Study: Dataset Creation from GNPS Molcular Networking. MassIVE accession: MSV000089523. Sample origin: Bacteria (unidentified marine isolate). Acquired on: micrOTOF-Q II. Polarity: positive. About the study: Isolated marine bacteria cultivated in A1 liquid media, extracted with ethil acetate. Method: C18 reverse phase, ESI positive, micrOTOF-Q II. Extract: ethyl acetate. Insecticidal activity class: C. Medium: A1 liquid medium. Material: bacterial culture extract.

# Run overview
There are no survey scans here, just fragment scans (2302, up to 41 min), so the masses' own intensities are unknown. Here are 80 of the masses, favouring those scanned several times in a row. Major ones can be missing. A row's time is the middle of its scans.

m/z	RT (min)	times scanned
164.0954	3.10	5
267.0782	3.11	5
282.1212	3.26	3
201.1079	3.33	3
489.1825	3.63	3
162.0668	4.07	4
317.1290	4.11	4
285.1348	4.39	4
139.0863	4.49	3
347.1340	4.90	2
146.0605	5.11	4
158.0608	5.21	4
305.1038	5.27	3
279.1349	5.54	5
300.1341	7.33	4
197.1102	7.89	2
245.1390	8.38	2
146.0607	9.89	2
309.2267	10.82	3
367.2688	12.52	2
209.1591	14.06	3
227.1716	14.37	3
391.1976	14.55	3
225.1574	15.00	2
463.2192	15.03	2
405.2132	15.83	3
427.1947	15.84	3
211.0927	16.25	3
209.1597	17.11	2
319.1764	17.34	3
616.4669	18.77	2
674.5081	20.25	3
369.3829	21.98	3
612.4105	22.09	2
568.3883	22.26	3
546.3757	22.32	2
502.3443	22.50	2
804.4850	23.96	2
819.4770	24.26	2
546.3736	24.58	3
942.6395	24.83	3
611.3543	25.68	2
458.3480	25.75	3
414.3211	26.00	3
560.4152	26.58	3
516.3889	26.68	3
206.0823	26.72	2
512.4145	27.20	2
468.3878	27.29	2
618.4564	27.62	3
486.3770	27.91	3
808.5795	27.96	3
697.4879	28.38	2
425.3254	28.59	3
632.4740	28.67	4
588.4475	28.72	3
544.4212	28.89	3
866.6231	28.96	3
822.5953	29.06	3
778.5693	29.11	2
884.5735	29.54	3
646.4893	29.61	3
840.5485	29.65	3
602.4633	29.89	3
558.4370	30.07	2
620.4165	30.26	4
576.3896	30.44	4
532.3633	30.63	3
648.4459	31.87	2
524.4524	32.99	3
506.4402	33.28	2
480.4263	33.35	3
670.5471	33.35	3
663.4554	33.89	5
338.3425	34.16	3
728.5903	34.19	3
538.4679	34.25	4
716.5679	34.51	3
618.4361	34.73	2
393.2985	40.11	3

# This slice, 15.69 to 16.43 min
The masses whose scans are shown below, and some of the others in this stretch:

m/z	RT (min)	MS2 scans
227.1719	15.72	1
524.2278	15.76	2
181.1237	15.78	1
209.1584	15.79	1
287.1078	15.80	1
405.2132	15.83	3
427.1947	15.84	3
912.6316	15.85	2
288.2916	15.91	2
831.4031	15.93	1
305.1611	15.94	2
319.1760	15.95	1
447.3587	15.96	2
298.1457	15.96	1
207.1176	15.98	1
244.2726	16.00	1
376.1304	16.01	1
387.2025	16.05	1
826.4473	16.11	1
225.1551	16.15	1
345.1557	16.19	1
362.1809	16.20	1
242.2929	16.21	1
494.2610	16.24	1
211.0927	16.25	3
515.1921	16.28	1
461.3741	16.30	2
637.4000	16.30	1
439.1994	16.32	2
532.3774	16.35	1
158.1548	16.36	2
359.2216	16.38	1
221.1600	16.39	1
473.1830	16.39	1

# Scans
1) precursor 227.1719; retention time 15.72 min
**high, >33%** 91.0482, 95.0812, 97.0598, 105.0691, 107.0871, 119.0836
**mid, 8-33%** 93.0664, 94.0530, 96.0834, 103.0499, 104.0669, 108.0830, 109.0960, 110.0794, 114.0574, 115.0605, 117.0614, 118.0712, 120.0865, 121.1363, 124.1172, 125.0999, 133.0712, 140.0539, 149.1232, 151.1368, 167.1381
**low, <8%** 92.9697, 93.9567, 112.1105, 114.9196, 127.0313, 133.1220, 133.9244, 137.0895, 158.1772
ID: Fragments with one fitting formula: 133.1220 C7H17O2+, 112.1105 C7H14N+. No confident formula. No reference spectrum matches.

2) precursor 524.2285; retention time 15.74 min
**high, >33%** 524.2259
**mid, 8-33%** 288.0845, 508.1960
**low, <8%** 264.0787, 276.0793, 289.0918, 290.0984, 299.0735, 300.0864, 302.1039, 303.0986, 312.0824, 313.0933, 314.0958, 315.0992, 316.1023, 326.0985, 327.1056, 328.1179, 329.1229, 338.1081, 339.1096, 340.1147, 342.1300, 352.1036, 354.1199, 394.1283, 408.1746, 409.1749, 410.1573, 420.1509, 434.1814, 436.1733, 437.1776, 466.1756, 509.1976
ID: Formula candidates: C29H34NO8+, score 0.23. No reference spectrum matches.

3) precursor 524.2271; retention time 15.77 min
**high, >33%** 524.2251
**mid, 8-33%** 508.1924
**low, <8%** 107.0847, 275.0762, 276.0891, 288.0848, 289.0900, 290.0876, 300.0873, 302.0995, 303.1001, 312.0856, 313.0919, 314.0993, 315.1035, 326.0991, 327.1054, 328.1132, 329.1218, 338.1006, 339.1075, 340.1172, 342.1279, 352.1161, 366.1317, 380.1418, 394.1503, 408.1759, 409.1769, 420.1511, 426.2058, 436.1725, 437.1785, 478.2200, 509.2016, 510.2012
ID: Formula candidates: C29H34NO8+, score 0.37. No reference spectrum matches.

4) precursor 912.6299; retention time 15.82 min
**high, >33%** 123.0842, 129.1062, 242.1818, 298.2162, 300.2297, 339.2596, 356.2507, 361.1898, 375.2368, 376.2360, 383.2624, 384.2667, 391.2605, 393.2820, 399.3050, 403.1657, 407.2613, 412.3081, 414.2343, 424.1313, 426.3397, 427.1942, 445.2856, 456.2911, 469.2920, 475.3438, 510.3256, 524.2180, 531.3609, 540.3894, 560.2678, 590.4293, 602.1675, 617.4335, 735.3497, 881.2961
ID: Tentative composition C52H86N3O10+. Another ion of the same compound would help confirm this.
Fragment ions:
  298.2162 C20H28NO+
  339.2596 C19H35N2O3+
  356.2507 C18H34N3O4+
  375.2368 C19H35O7+
  376.2360 C24H30N3O+
  383.2624 C18H39O8+
  393.2820 C20H41O7+
  407.2613 C20H39O8+
  426.3397 C28H44NO2+
  427.1942 C21H31O9+
  475.3438 C29H47O5+
  524.2180 C24H34N3O10+
  540.3894 C30H54NO7+

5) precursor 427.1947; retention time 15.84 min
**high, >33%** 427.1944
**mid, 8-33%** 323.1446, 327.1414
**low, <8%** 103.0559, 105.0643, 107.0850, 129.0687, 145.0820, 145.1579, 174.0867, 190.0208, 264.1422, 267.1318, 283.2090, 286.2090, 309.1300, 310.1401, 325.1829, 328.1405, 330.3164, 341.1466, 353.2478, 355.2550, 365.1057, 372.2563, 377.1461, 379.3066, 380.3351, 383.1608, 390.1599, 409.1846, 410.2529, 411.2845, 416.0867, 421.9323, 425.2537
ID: Formula candidates: C16H31N2O11+, score 0.12. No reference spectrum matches.

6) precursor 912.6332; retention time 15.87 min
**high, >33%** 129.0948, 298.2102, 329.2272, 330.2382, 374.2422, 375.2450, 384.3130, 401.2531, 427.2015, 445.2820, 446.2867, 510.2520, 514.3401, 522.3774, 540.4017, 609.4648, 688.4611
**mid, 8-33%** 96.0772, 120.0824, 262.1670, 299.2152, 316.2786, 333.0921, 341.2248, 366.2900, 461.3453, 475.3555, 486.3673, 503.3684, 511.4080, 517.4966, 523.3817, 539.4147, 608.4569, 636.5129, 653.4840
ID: Tentative composition C52H86N3O10+. Another ion of the same compound would help confirm this.
Fragment ions:
  298.2102 C15H28N3O3+
  366.2900 C24H36N3+
  608.4569 C34H62N3O6+

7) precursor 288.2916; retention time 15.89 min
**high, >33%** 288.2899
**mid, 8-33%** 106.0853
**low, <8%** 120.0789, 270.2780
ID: Composition C17H38NO2+; not identified further.
Fragment ions:
  106.0853 C4H12NO2+
  270.2780 C17H36NO+ (H2O lost)
  288.2899 C17H38NO2+ (precursor)

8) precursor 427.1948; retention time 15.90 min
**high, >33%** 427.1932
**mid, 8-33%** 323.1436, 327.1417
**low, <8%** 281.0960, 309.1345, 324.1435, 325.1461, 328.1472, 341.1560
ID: Formula candidates: C21H31O9+, score 0.36; C19H32NaO9+, score 0.11. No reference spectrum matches.

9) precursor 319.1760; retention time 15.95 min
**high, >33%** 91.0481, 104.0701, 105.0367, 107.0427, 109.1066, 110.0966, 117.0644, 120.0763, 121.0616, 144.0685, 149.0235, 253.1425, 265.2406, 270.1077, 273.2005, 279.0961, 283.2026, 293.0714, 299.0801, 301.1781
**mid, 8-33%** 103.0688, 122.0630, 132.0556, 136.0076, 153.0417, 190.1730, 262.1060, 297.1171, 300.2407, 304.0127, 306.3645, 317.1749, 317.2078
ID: Fragments with one fitting formula: 110.0966 C7H12N+, 104.0701 C4H10NO2+. No confident formula. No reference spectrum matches.

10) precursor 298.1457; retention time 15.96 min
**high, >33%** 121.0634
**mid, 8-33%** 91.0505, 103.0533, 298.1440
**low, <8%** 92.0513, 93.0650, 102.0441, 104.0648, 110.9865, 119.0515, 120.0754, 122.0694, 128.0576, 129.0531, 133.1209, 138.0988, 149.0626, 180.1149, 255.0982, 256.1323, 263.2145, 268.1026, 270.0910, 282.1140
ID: Composition C18H20NO3+; not identified further.
Fragment ions:
  103.0533 C8H7+
  121.0634 C8H9O+
  256.1323 C16H18NO2+ (C2H2O lost)
  298.1440 C18H20NO3+ (precursor)

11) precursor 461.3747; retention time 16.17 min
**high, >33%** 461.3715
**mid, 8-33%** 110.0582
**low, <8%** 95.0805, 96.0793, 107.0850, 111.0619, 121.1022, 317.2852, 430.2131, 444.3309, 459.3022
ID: Tentative composition C28H49N2O3+.
Structure candidates for C28H48N2O3 [M+H]+, most likely first:
  0.06 N-[2-(4-hydroxyanilino)-2-oxoethyl]icosanamide, CCCCCCCCCCCCCCCCCCCC(=O)NCC(=O)Nc1ccc(O)cc1
  0.06 CCCCCCCCCCCCCC=CC(O)C(COCc1ccncc1)NC(=O)C(C)C
  0.88 not listed
Fragment ions:
  107.0850 C8H11+
  110.0582 C6H8NO+
  461.3715 C28H49N2O3+ (precursor)

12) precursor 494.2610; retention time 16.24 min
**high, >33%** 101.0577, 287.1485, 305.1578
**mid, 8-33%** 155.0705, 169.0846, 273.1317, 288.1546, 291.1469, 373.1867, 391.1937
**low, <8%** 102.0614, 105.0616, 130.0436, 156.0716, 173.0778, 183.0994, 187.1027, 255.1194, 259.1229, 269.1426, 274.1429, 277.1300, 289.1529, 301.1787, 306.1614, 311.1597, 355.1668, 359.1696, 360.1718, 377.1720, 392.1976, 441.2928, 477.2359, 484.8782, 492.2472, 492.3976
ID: No confident formula. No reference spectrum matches.

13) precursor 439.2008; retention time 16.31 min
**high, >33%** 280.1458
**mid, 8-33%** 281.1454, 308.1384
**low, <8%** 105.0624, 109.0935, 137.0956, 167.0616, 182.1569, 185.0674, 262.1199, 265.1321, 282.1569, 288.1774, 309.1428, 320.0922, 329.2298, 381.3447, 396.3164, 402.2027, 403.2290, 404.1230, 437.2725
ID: C23H27N4O5+; most likely C23H26N4O5 as [M+H]+. No structure assigned.
Fragment ions:
  280.1458 C17H18N3O+
  281.1454 C14H21N2O4+
  308.1384 C18H18N3O2+

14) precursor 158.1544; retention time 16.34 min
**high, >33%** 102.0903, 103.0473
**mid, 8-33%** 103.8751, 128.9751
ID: C9H20NO+; most likely C9H19NO as [M+H]+. No structure assigned.
Fragment ions:
  102.0903 C5H12NO+ (C4H8 lost)

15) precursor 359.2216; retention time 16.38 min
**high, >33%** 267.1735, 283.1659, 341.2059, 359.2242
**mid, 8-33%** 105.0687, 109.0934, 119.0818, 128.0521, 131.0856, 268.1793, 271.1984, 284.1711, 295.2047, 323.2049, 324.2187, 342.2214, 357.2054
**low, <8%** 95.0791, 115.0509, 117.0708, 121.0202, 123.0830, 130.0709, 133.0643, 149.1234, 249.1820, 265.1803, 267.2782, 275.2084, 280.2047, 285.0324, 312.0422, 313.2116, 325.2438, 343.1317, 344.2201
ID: C22H31O4+; most likely C22H30O4 as [M+H]+. No structure assigned.
Structure candidates for C22H30O4 [M+H]+, most likely first:
  0.34 Canrenoic acid, CC12CCC(=O)C=C1C=CC1C2CCC2(C)C1CCC2(O)CCC(=O)O
  0.66 not listed
Fragment ions:
  105.0687 C8H9+
  131.0856 C10H11+
  133.0643 C9H9O+
  249.1820 C16H25O2+
  265.1803 C16H25O3+ (C6H6O lost)
  267.1735 C19H23O+ (C3H8O3 lost)
  283.1659 C19H23O2+ (C3H8O2 lost)
  295.2047 C21H27O+ (CH2O2 + H2O lost)
  313.2116 C21H29O2+ (CH2O2 lost)
  341.2059 C22H29O3+ (H2O lost)
  359.2242 C22H31O4+ (precursor)

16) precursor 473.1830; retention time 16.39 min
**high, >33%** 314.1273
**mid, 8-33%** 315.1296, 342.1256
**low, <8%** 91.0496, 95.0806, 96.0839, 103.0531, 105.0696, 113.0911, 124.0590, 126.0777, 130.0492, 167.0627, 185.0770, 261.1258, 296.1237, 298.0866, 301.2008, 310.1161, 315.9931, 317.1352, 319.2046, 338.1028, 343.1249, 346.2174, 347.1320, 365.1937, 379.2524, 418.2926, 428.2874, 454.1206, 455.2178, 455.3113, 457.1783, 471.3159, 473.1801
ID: C26H25N4O5+; most likely C26H24N4O5 as [M+H]+. No structure assigned.
Fragment ions:
  314.1273 C20H16N3O+
  342.1256 C21H16N3O2+
  473.1801 C26H25N4O5+ (precursor)

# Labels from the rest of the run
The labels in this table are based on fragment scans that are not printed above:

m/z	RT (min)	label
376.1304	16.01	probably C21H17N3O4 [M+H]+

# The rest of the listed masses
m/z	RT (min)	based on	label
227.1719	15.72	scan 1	not assigned
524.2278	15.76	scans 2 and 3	not assigned
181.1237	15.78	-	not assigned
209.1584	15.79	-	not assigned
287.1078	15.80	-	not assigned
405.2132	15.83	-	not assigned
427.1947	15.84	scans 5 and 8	not assigned
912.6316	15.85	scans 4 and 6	tentatively C52H86N3O10+
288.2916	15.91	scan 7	C17H38NO2+
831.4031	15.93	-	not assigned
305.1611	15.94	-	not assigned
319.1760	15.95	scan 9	not assigned
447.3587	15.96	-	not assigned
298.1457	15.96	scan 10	C18H20NO3+
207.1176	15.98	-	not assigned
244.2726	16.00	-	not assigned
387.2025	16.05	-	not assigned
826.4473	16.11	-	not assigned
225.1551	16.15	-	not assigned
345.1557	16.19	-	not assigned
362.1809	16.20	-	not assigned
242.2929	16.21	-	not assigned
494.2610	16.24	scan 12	not assigned
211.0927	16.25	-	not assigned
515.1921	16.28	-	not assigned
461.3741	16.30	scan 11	tentatively C28H49N2O3+
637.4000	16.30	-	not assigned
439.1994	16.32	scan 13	probably C23H26N4O5 [M+H]+
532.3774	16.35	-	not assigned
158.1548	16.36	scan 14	probably C9H19NO [M+H]+
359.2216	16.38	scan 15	probably C22H30O4 [M+H]+
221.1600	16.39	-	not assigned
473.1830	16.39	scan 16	probably C26H24N4O5 [M+H]+